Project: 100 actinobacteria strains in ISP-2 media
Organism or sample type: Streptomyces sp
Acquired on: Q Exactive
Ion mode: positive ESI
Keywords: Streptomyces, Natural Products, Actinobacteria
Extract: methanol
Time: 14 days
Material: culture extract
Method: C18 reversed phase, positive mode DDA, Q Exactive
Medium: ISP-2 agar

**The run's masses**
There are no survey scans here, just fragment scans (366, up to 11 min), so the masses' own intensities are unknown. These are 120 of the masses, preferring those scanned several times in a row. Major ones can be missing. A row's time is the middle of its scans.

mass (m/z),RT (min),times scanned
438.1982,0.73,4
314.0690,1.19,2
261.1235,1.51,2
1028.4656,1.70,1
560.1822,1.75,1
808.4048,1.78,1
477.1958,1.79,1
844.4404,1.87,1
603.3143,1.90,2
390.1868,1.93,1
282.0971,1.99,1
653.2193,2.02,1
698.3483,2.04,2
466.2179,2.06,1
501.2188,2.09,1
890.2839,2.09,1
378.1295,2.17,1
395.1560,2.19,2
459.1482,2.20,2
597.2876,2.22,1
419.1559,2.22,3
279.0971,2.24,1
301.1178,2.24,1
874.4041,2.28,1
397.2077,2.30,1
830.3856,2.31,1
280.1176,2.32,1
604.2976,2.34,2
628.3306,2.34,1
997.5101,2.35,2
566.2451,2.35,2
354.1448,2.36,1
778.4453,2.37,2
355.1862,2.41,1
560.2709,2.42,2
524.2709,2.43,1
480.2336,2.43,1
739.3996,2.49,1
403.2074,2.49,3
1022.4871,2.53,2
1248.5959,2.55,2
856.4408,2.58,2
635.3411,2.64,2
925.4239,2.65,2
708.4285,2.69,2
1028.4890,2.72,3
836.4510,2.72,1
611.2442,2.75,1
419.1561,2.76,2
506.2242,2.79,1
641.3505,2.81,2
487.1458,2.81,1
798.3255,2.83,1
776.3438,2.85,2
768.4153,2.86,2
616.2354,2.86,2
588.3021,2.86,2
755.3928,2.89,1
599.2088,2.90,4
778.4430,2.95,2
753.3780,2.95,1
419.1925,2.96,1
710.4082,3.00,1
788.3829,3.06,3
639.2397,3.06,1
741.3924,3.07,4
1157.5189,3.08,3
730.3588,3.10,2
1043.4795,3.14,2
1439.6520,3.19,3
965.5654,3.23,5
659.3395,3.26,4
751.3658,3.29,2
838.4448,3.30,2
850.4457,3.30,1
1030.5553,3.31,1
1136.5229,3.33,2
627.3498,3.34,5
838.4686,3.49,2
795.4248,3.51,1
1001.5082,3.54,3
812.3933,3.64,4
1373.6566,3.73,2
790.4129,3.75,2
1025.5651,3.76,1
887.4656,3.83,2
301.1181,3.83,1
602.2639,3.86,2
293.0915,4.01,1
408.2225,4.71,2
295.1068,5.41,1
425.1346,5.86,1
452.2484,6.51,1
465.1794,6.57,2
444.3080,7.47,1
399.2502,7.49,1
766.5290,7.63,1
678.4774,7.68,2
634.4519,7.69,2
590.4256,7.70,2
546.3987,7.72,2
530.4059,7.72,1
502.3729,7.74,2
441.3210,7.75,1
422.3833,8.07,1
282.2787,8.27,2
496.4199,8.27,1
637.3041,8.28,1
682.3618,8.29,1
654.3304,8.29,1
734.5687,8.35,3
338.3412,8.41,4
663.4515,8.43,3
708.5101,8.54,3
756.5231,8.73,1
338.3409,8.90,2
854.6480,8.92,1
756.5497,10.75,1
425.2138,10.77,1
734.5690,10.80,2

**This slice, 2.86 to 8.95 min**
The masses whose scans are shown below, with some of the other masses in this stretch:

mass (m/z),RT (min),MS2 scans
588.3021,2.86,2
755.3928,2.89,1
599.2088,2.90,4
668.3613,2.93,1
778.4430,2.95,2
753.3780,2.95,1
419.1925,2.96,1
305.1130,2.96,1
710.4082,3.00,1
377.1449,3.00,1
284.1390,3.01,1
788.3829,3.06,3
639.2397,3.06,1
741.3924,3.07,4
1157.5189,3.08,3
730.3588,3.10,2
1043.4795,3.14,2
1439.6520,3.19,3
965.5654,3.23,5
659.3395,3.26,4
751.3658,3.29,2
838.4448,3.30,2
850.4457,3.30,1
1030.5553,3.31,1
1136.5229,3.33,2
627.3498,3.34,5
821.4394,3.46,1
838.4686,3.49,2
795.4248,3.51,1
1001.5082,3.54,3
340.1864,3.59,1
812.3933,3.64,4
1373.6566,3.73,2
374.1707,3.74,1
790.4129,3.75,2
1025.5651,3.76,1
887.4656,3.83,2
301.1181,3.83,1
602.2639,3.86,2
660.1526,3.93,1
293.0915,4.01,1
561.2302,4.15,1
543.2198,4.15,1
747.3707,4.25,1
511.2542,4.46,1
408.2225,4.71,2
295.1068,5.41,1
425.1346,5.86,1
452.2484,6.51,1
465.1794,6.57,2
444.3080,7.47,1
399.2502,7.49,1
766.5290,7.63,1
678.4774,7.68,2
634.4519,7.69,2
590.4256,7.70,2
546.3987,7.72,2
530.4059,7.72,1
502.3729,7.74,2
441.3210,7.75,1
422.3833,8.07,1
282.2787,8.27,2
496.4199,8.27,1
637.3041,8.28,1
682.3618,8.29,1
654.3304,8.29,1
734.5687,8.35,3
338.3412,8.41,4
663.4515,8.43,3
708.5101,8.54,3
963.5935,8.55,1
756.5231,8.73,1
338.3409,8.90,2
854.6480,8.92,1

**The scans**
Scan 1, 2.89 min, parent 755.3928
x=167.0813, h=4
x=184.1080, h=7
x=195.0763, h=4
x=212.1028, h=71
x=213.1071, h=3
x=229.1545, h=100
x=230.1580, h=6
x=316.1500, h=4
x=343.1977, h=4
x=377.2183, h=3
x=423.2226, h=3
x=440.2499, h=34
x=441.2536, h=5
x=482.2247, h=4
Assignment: Ion C33H55N8O12+, likely [M+H]+ of C33H54N8O12; structure open.
Peaks: 229.1545 = C11H21N2O3+ | 212.1028 = C9H14N3O3+ | 195.0763 = C9H11N2O3+ | 184.1080 = C8H14N3O2+ | 167.0813 = C8H11N2O2+

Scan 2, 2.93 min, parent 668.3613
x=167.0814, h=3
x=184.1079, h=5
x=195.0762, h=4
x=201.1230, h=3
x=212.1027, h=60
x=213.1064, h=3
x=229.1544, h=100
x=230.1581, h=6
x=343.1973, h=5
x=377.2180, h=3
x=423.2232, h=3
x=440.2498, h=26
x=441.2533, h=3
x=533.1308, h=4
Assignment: Ion C30H50N7O10+, likely [M+H]+ of C30H49N7O10; structure open. Class: Peptidomimetics.
Peaks: 229.1544 = C11H21N2O3+ | 212.1027 = C9H14N3O3+ | 195.0762 = C9H11N2O3+ | 184.1079 = C8H14N3O2+

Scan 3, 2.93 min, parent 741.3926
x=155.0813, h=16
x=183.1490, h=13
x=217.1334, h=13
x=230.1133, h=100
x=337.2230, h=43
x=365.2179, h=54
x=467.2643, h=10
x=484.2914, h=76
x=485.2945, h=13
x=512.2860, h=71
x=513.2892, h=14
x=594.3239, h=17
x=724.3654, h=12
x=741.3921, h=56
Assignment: Tentatively CCC(C)C(NC(=O)C1CCCN1C(=O)CNC(=O)C1CCCN1C(=O)C(N)Cc1ccccc1)C(=O)N1CCCC1C(=O)NC(CC(N)=O)C(=O)O or a related isomer (C36H52N8O9, [M+H]+).
Peaks: 741.3921 = C36H53N8O9+ (precursor) | 724.3654 = C36H50N7O9+ (loss of NH3) | 594.3239 = C27H44N7O8+ | 230.1133 = C9H16N3O4+ | 217.1334 = C13H17N2O+ | 183.1490 = C10H19N2O+ | 155.0813 = C7H11N2O2+

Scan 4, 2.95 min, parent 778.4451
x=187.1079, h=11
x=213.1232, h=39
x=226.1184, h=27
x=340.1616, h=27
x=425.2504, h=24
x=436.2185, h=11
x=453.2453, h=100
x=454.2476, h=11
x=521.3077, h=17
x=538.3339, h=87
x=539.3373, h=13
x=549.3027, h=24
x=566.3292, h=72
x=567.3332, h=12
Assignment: Tentatively CCC(C)C(NC(=O)C(CC(N)=O)NC(=O)C(CCC(N)=O)NC(=O)C1CCCN1C(=O)C(N)CC(C)C)C(=O)N1CCCC1C(=O)N1CCCC1C(=O)O or a related isomer (C36H59N9O10, [M+H]+).
Peaks: 566.3292 = C26H44N7O7+ | 549.3027 = C26H41N6O7+ | 226.1184 = C10H16N3O3+ | 213.1232 = C10H17N2O3+ | 187.1079 = C8H15N2O3+
Possible structures for C36H59N9O10 [M+H]+ (probability): CCC(C)C(NC(=O)C(CC(N)=O)NC(=O)C(CCC(N)=O)NC(=O)C1CCCN1C(=O)C(N)CC(C)C)C(=O)N1CCCC1C(=O)N1CCCC1C(=O)O, p=0.24 | other, p=0.76

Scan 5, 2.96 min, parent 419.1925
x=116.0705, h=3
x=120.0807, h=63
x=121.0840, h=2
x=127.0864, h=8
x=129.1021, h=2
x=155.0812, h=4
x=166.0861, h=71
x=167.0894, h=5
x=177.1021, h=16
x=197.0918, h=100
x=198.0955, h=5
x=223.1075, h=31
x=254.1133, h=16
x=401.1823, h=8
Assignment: Ion C20H27N4O6+, likely [M+H]+ of C20H26N4O6; structure open.
Peaks: 401.1823 = C20H25N4O5+ (loss of H2O) | 254.1133 = C11H16N3O4+ | 223.1075 = C11H15N2O3+ | 197.0918 = C9H13N2O3+ | 177.1021 = C10H13N2O+ | 166.0861 = C9H12NO2+ | 127.0864 = C6H11N2O+ | 120.0807 = C8H10N+

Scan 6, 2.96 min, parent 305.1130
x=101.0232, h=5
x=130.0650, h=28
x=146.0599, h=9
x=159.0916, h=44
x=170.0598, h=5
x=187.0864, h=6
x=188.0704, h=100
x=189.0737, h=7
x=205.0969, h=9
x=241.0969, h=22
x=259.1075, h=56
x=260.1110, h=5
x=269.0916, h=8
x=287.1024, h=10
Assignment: [M+H]+ of 2-(3-carboxypropanoylamino)-3-indol-3-ylpropanoic acid (C15H16N2O5); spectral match. O=C(O)CCC(=O)NC(Cc1c[nH]c2ccccc12)C(=O)O.
Peaks: 287.1024 = C15H15N2O4+ (loss of H2O) | 269.0916 = C15H13N2O3+ (loss of 2 H2O) | 259.1075 = C14H15N2O3+ (loss of CH2O2) | 241.0969 = C14H13N2O2+ (loss of CH2O2 + H2O) | 205.0969 = C11H13N2O2+ (*NC(Cc1c[nH]c2ccccc12)C(=O)O) | 188.0704 = C11H10NO2+ (*C(Cc1c[nH]c2ccccc12)C(=O)O) | 187.0864 = C11H11N2O+ | 170.0598 = C11H8NO+ | 159.0916 = C10H11N2+ tryptophan immonium | 146.0599 = C9H8NO+ | 130.0650 = C9H8N+ indolylmethyl (quinolinium) | 101.0232 = C4H5O3+ (*C(=O)CCC(=O)O)

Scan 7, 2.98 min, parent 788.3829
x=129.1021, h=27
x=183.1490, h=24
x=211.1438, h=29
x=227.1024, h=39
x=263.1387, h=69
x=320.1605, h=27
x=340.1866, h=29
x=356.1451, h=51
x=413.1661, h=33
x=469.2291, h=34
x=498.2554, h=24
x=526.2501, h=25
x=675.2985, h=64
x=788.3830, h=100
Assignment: Ion C37H54N7O12+, likely [M+H]+ of C37H53N7O12; structure open.
Peaks: 788.3830 = C37H54N7O12+ (precursor) | 675.2985 = C31H43N6O11+ | 526.2501 = C23H36N5O9+ | 263.1387 = C14H19N2O3+ | 227.1024 = C10H15N2O4+ | 211.1438 = C11H19N2O2+ | 183.1490 = C10H19N2O+ | 129.1021 = C6H13N2O+
Possible structures for C37H53N7O12 [M+H]+ (probability): CCC(C)C(N)C(=O)N1CCCC1C(=O)NC(CCC(=O)O)C(=O)NC(CCC(=O)O)C(=O)NCC(=O)N1CCCC1C(=O)NC(Cc1ccccc1)C(=O)O (in silico), p=0.13 | other, p=0.87

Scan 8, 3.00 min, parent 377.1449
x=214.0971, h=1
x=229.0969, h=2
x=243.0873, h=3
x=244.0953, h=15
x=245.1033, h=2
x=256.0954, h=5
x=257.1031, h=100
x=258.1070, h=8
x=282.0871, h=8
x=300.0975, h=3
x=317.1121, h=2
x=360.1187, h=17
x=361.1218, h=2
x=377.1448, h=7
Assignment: Likely Riboflavin, Cc1cc2nc3c(=O)[nH]c(=O)nc-3n(CC(O)C(O)C(O)CO)c2cc1C (C17H20N4O6, [M+H]+).
Peaks: 377.1448 = C17H21N4O6+ (precursor) | 360.1187 = C17H18N3O6+ (loss of NH3) | 282.0871 = C15H12N3O3+
Possible structures for C17H20N4O6 [M+H]+ (probability): Riboflavin, Cc1cc2nc3c(=O)[nH]c(=O)nc-3n(CC(O)C(O)C(O)CO)c2cc1C, p=0.80 | other, p=0.20

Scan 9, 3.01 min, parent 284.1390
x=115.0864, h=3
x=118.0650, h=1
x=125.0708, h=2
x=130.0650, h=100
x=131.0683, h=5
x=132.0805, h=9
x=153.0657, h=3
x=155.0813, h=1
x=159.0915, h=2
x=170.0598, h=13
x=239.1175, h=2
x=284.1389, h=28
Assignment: C16H17N3O2, seen as [M+H]+. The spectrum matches cyclo(L-Trp-L-Pro), O=C1NC(Cc2c[nH]c3ccccc23)C(=O)N2CCCC12 (MSI level 2).
Peaks: 284.1389 = C16H18N3O2+ (precursor) | 239.1175 = C15H15N2O+ (loss of CH3NO) | 170.0598 = C11H8NO+ | 159.0915 = C10H11N2+ tryptophan immonium | 155.0813 = C7H11N2O2+ (*C1NC(=O)C2CCCN2C1=O) | 153.0657 = C7H9N2O2+ (*C1NC(=O)C2CCCN2C1=O) | 132.0805 = C9H10N+ (*Cc1c[nH]c2ccccc12) | 130.0650 = C9H8N+ indolylmethyl (quinolinium) | 125.0708 = C6H9N2O+ | 118.0650 = C8H8N+ (*c1c[nH]c2ccccc12) | 115.0864 = C5H11N2O+

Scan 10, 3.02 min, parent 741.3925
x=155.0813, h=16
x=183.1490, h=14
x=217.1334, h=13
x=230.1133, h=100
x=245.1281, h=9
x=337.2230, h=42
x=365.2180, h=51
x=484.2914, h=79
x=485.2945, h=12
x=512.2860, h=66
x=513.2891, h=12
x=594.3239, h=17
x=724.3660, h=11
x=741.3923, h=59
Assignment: Tentatively CCC(C)C(NC(=O)C1CCCN1C(=O)CNC(=O)C1CCCN1C(=O)C(N)Cc1ccccc1)C(=O)N1CCCC1C(=O)NC(CC(N)=O)C(=O)O or a related isomer (C36H52N8O9, [M+H]+).
Peaks: 741.3923 = C36H53N8O9+ (precursor) | 724.3660 = C36H50N7O9+ (loss of NH3) | 594.3239 = C27H44N7O8+ | 245.1281 = C14H17N2O2+ | 230.1133 = C9H16N3O4+ | 217.1334 = C13H17N2O+ | 183.1490 = C10H19N2O+ | 155.0813 = C7H11N2O2+

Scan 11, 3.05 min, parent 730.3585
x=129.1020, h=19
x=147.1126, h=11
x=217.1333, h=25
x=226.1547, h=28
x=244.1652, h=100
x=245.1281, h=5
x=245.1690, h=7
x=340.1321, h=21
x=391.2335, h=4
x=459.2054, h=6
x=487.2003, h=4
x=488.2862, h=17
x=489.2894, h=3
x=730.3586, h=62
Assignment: Ion C35H52N7O8S+, likely [M+H]+ of C35H51N7O8S; structure open.
Peaks: 730.3586 = C35H52N7O8S+ (precursor) | 245.1281 = C14H17N2O2+ | 244.1652 = C11H22N3O3+ | 226.1547 = C11H20N3O2+ | 217.1333 = C13H17N2O+ | 147.1126 = C6H15N2O2+ | 129.1020 = C6H13N2O+
Possible structures for C35H51N7O8S [M+H]+ (probability): CSCCC(NC(=O)C1CCC(=O)N1)C(=O)N1CCCC1C(=O)NC(Cc1ccccc1)C(=O)N1CCCC1C(=O)NC(CCCCN)C(=O)O (in silico), p=0.23 | other, p=0.77

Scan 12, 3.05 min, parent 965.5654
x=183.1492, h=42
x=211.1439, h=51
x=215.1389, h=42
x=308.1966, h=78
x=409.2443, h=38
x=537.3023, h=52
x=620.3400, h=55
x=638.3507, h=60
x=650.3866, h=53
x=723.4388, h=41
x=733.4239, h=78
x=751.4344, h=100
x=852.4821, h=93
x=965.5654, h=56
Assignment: Tentatively CCC(C)C(N)C(=O)N1CCCC1C(=O)N1CCCC1C(=O)NC(CC(C)C)C(=O)NC(C(=O)NC(CCC(N)=O)C(=O)NC(C(=O)N1CCCC1C(=O)NC(C(=O)O)C(C)C)C(C)O)C(C)O or a related isomer (C45H76N10O13, [M+H]+). Class: Polypeptides.
Peaks: 965.5654 = C45H77N10O13+ (precursor) | 308.1966 = C16H26N3O3+ | 215.1389 = C10H19N2O3+ | 211.1439 = C11H19N2O2+ | 183.1492 = C10H19N2O+

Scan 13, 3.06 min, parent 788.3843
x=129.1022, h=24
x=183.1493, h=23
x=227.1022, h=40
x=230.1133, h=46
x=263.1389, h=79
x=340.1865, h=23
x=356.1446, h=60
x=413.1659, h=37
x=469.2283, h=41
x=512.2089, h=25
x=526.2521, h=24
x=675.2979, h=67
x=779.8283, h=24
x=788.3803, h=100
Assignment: Ion C37H54N7O12+, likely [M+H]+ of C37H53N7O12; structure open.
Peaks: 788.3803 = C37H54N7O12+ (precursor) | 675.2979 = C31H43N6O11+ | 512.2089 = C20H30N7O9+ | 263.1389 = C14H19N2O3+ | 230.1133 = C9H16N3O4+ | 227.1022 = C10H15N2O4+ | 183.1493 = C10H19N2O+ | 129.1022 = C6H13N2O+
Possible structures for C37H53N7O12 [M+H]+ (probability): CCC(C)C(N)C(=O)N1CCCC1C(=O)NC(CCC(=O)O)C(=O)NC(CCC(=O)O)C(=O)NCC(=O)N1CCCC1C(=O)NC(Cc1ccccc1)C(=O)O (in silico), p=0.13 | other, p=0.87

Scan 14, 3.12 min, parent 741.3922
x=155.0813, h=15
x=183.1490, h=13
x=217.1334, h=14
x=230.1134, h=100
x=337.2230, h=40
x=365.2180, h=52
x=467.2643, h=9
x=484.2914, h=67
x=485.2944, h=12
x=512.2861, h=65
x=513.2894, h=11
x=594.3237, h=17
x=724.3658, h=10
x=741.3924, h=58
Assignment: Tentatively CCC(C)C(NC(=O)C1CCCN1C(=O)CNC(=O)C1CCCN1C(=O)C(N)Cc1ccccc1)C(=O)N1CCCC1C(=O)NC(CC(N)=O)C(=O)O or a related isomer (C36H52N8O9, [M+H]+).
Peaks: 741.3924 = C36H53N8O9+ (precursor) | 724.3658 = C36H50N7O9+ (loss of NH3) | 594.3237 = C27H44N7O8+ | 230.1134 = C9H16N3O4+ | 217.1334 = C13H17N2O+ | 183.1490 = C10H19N2O+ | 155.0813 = C7H11N2O2+

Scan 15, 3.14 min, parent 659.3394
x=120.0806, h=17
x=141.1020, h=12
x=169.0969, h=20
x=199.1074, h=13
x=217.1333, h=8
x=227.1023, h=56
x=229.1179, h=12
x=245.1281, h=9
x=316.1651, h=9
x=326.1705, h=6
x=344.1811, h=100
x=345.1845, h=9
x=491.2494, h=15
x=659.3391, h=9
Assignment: Ion C32H47N6O9+, likely [M+H]+ of C32H46N6O9; structure open. Class: Carboxylic acids and derivatives.
Peaks: 659.3391 = C32H47N6O9+ (precursor) | 491.2494 = C24H35N4O7+ | 344.1811 = C15H26N3O6+ | 326.1705 = C15H24N3O5+ | 316.1651 = C17H22N3O3+ | 245.1281 = C14H17N2O2+ | 229.1179 = C10H17N2O4+ | 227.1023 = C10H15N2O4+ | 217.1333 = C13H17N2O+ | 199.1074 = C9H15N2O3+ | 169.0969 = C8H13N2O2+ | 141.1020 = C7H13N2O+ | 120.0806 = C8H10N+
Possible structures for C32H46N6O9 [M+H]+ (probability): CC(N)C(=O)N1CCCC1C(=O)NC(Cc1ccccc1)C(=O)N1CCCC1C(=O)NC(CCC(=O)O)C(=O)NC(C(=O)O)C(C)C (in silico), p=0.23 | other, p=0.77

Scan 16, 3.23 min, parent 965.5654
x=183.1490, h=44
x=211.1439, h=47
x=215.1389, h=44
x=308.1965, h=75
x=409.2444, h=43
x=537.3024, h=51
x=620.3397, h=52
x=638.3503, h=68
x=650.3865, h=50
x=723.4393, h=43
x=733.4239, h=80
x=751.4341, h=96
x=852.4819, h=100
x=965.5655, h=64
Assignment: Tentatively CCC(C)C(N)C(=O)N1CCCC1C(=O)N1CCCC1C(=O)NC(CC(C)C)C(=O)NC(C(=O)NC(CCC(N)=O)C(=O)NC(C(=O)N1CCCC1C(=O)NC(C(=O)O)C(C)C)C(C)O)C(C)O or a related isomer (C45H76N10O13, [M+H]+).
Peaks: 965.5655 = C45H77N10O13+ (precursor) | 308.1965 = C16H26N3O3+ | 215.1389 = C10H19N2O3+ | 211.1439 = C11H19N2O2+ | 183.1490 = C10H19N2O+

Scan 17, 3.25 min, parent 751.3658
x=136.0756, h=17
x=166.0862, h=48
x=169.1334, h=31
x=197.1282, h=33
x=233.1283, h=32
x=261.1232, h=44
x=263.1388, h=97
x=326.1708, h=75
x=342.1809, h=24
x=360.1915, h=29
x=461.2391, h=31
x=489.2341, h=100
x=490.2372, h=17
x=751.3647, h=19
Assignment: [M+H]+ of C38H50N6O10; probably CC(C)C(NC(=O)C1CCCN1C(=O)C(N)Cc1ccc(O)cc1)C(=O)NC(CCC(=O)O)C(=O)N1CCCC1C(=O)NC(Cc1ccccc1)C(=O)O or a near isomer.
Peaks: 751.3647 = C38H51N6O10+ (precursor) | 489.2341 = C24H33N4O7+ | 360.1915 = C19H26N3O4+ | 342.1809 = C19H24N3O3+ | 326.1708 = C15H24N3O5+ | 263.1388 = C14H19N2O3+ | 261.1232 = C14H17N2O3+ | 233.1283 = C13H17N2O2+ | 197.1282 = C10H17N2O2+ | 169.1334 = C9H17N2O+ | 166.0862 = C9H12NO2+ | 136.0756 = C8H10NO+

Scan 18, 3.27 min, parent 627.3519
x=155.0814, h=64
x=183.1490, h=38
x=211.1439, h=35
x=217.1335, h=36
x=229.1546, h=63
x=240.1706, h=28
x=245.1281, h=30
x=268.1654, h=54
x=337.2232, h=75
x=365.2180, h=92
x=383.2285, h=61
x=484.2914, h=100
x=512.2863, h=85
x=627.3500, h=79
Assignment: Ion C32H47N6O7+, likely [M+H]+ of C32H46N6O7; structure open.
Peaks: 627.3500 = C32H47N6O7+ (precursor) | 512.2863 = C27H38N5O5+ | 484.2914 = C26H38N5O4+ | 383.2285 = C18H31N4O5+ | 365.2180 = C18H29N4O4+ | 268.1654 = C13H22N3O3+ | 245.1281 = C14H17N2O2+ | 240.1706 = C12H22N3O2+ | 229.1546 = C11H21N2O3+ | 217.1335 = C13H17N2O+ | 211.1439 = C11H19N2O2+ | 183.1490 = C10H19N2O+ | 155.0814 = C7H11N2O2+
Possible structures for C32H46N6O7 [M+H]+ (probability): CCC(C)C(NC(=O)C1CCCN1C(=O)CNC(=O)C1CCCN1C(=O)C(N)Cc1ccccc1)C(=O)N1CCCC1C(=O)O (in silico), p=0.07 | CC(C)CC(NC(=O)C1CCCN1C(=O)CNC(=O)C1CCCN1C(=O)C(N)Cc1ccccc1)C(=O)N1CCCC1C(=O)O (in silico), p=0.05 | other, p=0.88

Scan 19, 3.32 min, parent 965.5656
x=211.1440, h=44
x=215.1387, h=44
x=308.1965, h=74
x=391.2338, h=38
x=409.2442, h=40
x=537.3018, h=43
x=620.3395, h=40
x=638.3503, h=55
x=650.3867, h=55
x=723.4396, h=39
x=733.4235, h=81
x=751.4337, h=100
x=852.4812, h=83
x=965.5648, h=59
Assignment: Tentatively CCC(C)C(N)C(=O)N1CCCC1C(=O)N1CCCC1C(=O)NC(CC(C)C)C(=O)NC(C(=O)NC(CCC(N)=O)C(=O)NC(C(=O)N1CCCC1C(=O)NC(C(=O)O)C(C)C)C(C)O)C(C)O or a related isomer (C45H76N10O13, [M+H]+). Class: Polypeptides.
Peaks: 965.5648 = C45H77N10O13+ (precursor) | 852.4812 = C39H66N9O12+ | 308.1965 = C16H26N3O3+ | 215.1387 = C10H19N2O3+ | 211.1440 = C11H19N2O2+

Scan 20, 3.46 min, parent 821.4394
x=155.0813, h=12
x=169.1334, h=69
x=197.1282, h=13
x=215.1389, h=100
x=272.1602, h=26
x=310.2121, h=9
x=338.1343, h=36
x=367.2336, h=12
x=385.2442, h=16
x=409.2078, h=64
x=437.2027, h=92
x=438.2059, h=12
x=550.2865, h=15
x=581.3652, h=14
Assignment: Ion C38H61N8O12+, likely [M+H]+ of C38H60N8O12; structure open.
Peaks: 310.2121 = C16H28N3O3+ | 272.1602 = C12H22N3O4+ | 215.1389 = C10H19N2O3+ | 197.1282 = C10H17N2O2+ | 169.1334 = C9H17N2O+ | 155.0813 = C7H11N2O2+
Possible structures for C38H60N8O12 [M+H]+ (probability): CC(C)CC(NC(=O)C(NC(=O)C1CCCN1C(=O)C(CCC(=O)O)NC(=O)C1CCC(=O)N1)C(C)C)C(=O)NCC(=O)N1CCCC1C(=O)NC(C(=O)O)C(C)C (in silico), p=0.20 | other, p=0.80

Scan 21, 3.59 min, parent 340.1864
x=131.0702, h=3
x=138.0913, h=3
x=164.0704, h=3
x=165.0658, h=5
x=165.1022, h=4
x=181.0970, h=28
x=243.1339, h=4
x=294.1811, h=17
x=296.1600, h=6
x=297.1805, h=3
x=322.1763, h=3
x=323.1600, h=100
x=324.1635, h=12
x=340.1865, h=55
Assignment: Ion C16H26N3O5+, likely [M+H]+ of C16H25N3O5; structure open.
Peaks: 340.1865 = C16H26N3O5+ (precursor) | 323.1600 = C16H23N2O5+ (loss of NH3) | 296.1600 = C14H22N3O4+ (loss of C2H4O) | 294.1811 = C15H24N3O3+ (loss of CH2O2) | 181.0970 = C9H13N2O2+ | 165.0658 = C8H9N2O2+

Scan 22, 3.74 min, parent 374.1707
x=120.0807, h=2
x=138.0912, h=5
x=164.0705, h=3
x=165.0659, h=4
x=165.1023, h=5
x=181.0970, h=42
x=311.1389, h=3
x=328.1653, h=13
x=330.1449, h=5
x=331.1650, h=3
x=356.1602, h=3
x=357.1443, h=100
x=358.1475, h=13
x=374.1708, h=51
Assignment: Ion formula C19H24N3O5+; adduct and structure open.
Peaks: 374.1708 = C19H24N3O5+ (precursor) | 357.1443 = C19H21N2O5+ (loss of NH3) | 330.1449 = C17H20N3O4+ (loss of C2H4O) | 328.1653 = C18H22N3O3+ (loss of CH2O2) | 181.0970 = C9H13N2O2+ | 165.1023 = C9H13N2O+ | 165.0659 = C8H9N2O2+ | 138.0912 = C8H12NO+

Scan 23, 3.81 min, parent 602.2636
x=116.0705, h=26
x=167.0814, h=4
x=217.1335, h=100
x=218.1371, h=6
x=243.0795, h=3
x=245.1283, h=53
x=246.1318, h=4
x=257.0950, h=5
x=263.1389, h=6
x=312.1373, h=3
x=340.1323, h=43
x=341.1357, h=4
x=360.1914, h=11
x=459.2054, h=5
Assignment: Ion C29H40N5O7S+, likely [M+H]+ of C29H39N5O7S; structure open.
Peaks: 459.2054 = C23H31N4O4S+ | 340.1323 = C15H22N3O4S+ | 263.1389 = C14H19N2O3+ | 245.1283 = C14H17N2O2+ | 217.1335 = C13H17N2O+ | 167.0814 = C8H11N2O2+ | 116.0705 = C5H10NO2+
Possible structures for C29H39N5O7S [M+H]+ (probability): CSCCC(NC(=O)C1CCC(=O)N1)C(=O)N1CCCC1C(=O)NC(Cc1ccccc1)C(=O)N1CCCC1C(=O)O (in silico), p=0.22 | other, p=0.78

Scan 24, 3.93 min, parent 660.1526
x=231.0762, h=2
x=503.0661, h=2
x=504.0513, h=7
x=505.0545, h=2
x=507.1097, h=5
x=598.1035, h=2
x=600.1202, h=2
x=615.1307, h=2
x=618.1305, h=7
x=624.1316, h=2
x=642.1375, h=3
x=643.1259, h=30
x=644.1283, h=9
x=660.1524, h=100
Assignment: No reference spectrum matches. Formula candidates: C23H29F3N3O16+, score 0.35. Losses from the precursor: NH3 to 643.1259.

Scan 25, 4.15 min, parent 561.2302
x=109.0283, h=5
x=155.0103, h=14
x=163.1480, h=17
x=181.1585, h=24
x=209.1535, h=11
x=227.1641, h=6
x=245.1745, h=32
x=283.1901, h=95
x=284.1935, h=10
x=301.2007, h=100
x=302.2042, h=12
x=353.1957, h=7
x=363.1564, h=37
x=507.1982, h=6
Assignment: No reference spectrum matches. Formula candidates: C27H38NaO11+, score 0.20. By mass alone: 163.1480 C12H19+.

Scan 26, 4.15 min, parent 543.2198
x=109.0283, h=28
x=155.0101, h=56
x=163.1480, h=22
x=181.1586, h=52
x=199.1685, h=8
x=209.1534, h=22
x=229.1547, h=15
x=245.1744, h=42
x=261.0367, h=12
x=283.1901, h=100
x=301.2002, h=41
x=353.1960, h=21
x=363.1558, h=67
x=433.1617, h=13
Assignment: Best ion formula, uncertain: C27H36NaO10+.
Peaks: 363.1558 = C21H24NaO4+ | 353.1960 = C19H29O6+ | 283.1901 = C16H27O4+ | 261.0367 = C11H10NaO6+ | 245.1744 = C13H25O4+ | 209.1534 = C13H21O2+ | 199.1685 = C12H23O2+ | 181.1586 = C12H21O+ | 163.1480 = C12H19+ | 109.0283 = C6H5O2+

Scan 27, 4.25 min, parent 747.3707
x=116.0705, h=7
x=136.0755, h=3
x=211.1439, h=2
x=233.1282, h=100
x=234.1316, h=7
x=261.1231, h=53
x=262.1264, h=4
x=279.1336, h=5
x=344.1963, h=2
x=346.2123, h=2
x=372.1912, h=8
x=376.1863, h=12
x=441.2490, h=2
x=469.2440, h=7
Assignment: Ion C39H51N6O9+, likely [M+H]+ of C39H50N6O9; structure open.
Peaks: 376.1863 = C19H26N3O5+ | 372.1912 = C20H26N3O4+ | 279.1336 = C14H19N2O4+ | 261.1231 = C14H17N2O3+ | 233.1282 = C13H17N2O2+ | 116.0705 = C5H10NO2+

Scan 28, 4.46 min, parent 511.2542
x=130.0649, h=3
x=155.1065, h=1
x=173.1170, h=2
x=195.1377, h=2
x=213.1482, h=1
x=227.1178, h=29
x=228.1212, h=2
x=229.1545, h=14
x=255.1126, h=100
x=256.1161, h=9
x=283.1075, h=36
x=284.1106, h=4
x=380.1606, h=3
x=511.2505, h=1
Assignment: Ion C27H35N4O6+, likely [M+H]+ of C27H34N4O6; structure open.
Peaks: 511.2505 = C27H35N4O6+ (precursor) | 283.1075 = C16H15N2O3+ | 255.1126 = C15H15N2O2+ | 229.1545 = C11H21N2O3+ | 227.1178 = C14H15N2O+

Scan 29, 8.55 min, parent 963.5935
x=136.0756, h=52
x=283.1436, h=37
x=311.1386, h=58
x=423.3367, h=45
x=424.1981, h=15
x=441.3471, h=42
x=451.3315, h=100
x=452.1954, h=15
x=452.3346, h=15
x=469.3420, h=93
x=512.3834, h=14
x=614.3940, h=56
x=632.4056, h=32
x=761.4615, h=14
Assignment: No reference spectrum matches. No formula scored well.

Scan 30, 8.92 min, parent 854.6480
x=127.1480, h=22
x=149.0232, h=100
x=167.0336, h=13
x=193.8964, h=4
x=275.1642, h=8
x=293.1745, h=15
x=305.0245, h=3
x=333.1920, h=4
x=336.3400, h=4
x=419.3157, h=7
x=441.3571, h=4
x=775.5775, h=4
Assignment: Best ion formula, uncertain: C52H88NO8+. Another ion of the same compound would help confirm this.
Peaks: 419.3157 = C26H43O4+ | 293.1745 = C17H25O4+ | 275.1642 = C17H23O3+ | 167.0336 = C8H7O4+ | 149.0232 = C8H5O3+ | 127.1480 = C9H19+

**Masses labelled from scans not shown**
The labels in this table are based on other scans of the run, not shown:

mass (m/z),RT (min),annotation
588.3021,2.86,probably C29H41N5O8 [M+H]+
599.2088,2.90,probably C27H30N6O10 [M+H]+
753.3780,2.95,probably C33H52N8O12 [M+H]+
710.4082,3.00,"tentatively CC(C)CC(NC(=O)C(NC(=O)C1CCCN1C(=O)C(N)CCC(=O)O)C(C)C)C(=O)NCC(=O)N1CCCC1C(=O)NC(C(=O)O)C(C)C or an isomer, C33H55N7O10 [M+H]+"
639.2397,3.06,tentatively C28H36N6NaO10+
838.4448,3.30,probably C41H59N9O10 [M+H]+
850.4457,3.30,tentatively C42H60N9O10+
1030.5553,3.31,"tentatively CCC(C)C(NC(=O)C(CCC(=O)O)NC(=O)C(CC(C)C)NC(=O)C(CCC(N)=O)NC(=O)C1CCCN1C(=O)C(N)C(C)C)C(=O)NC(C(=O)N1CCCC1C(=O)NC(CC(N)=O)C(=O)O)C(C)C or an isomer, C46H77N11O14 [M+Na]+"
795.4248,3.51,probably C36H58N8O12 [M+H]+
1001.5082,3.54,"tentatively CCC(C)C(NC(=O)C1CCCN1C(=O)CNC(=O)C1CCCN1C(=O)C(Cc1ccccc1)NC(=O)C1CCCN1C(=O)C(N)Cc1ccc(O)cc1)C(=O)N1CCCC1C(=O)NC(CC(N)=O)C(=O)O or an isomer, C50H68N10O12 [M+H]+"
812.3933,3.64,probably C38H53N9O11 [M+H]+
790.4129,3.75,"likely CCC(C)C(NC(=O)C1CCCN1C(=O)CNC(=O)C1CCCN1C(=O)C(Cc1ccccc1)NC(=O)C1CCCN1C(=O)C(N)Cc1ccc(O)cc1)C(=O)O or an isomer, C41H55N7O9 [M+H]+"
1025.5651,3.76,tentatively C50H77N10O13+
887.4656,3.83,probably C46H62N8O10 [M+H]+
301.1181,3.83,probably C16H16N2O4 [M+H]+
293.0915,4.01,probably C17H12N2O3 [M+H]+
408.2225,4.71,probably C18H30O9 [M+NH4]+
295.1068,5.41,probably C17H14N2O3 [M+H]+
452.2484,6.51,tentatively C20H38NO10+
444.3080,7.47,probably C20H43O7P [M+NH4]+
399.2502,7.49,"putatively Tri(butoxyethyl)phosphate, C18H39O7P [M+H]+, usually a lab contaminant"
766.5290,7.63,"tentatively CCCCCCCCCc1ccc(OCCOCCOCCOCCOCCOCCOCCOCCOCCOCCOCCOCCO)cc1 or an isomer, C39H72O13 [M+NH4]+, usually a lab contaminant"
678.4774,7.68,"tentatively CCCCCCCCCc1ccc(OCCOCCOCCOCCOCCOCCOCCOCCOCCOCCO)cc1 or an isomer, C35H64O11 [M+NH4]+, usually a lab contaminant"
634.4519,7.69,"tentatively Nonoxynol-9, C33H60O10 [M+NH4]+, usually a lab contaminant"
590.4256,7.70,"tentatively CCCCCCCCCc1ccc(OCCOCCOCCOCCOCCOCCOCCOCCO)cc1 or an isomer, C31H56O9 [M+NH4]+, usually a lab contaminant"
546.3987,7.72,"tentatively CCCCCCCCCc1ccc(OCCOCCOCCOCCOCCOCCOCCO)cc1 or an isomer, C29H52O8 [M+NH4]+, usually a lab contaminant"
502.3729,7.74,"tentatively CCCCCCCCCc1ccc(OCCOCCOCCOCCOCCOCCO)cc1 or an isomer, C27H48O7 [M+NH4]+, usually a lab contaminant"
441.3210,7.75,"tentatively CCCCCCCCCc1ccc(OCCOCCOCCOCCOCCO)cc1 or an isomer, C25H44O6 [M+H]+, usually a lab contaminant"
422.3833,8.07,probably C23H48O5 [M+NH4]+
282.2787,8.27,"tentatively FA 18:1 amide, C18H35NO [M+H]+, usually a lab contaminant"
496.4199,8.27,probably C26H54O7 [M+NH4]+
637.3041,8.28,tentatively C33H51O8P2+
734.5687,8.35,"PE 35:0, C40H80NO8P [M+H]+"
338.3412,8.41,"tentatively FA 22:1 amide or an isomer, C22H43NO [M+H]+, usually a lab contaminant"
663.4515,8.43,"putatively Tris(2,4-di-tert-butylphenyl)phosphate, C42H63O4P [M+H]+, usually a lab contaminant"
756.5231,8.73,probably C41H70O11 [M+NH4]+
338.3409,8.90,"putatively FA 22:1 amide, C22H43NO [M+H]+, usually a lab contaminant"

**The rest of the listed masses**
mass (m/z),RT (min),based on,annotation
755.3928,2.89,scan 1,probably C33H54N8O12 [M+H]+
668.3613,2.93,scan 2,probably C30H49N7O10 [M+H]+
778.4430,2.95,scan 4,"tentatively CCC(C)C(NC(=O)C(CC(N)=O)NC(=O)C(CCC(N)=O)NC(=O)C1CCCN1C(=O)C(N)CC(C)C)C(=O)N1CCCC1C(=O)N1CCCC1C(=O)O or an isomer, C36H59N9O10 [M+H]+"
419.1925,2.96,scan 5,probably C20H26N4O6 [M+H]+
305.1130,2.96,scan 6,"putatively 2-(3-carboxypropanoylamino)-3-indol-3-ylpropanoic acid, C15H16N2O5 [M+H]+"
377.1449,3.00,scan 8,"likely Riboflavin, C17H20N4O6 [M+H]+"
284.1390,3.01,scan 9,"putatively cyclo(L-Trp-L-Pro), C16H17N3O2 [M+H]+"
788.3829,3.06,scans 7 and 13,probably C37H53N7O12 [M+H]+
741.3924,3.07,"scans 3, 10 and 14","tentatively CCC(C)C(NC(=O)C1CCCN1C(=O)CNC(=O)C1CCCN1C(=O)C(N)Cc1ccccc1)C(=O)N1CCCC1C(=O)NC(CC(N)=O)C(=O)O or an isomer, C36H52N8O9 [M+H]+"
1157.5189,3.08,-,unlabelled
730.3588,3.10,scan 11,probably C35H51N7O8S [M+H]+
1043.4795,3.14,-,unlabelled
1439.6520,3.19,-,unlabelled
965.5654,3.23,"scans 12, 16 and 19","tentatively CCC(C)C(N)C(=O)N1CCCC1C(=O)N1CCCC1C(=O)NC(CC(C)C)C(=O)NC(C(=O)NC(CCC(N)=O)C(=O)NC(C(=O)N1CCCC1C(=O)NC(C(=O)O)C(C)C)C(C)O)C(C)O or an isomer, C45H76N10O13 [M+H]+"
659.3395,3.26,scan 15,probably C32H46N6O9 [M+H]+
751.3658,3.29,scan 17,"likely CC(C)C(NC(=O)C1CCCN1C(=O)C(N)Cc1ccc(O)cc1)C(=O)NC(CCC(=O)O)C(=O)N1CCCC1C(=O)NC(Cc1ccccc1)C(=O)O or an isomer, C38H50N6O10 [M+H]+"
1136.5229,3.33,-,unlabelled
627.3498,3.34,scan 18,probably C32H46N6O7 [M+H]+
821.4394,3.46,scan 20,probably C38H60N8O12 [M+H]+
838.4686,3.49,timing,probably [M+NH4]+ of the molecule that gives 821.4394 (C38H60N8O12)
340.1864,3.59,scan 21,probably C16H25N3O5 [M+H]+
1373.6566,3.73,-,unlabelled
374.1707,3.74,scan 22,C19H24N3O5+
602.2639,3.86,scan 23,probably C29H39N5O7S [M+H]+
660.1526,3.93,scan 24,unlabelled
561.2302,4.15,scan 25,unlabelled
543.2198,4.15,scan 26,tentatively C27H36NaO10+
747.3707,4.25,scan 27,probably C39H50N6O9 [M+H]+
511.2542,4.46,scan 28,probably C27H34N4O6 [M+H]+
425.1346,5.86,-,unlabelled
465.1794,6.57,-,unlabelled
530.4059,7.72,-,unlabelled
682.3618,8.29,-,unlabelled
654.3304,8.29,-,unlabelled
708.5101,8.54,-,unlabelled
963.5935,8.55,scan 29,unlabelled
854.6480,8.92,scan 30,tentatively C52H88NO8+

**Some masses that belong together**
- At 3.46 min, 2 masses probably come from one molecule, C38H60N8O12: 821.4394 [M+H]+ and 838.4686 [M+NH4]+.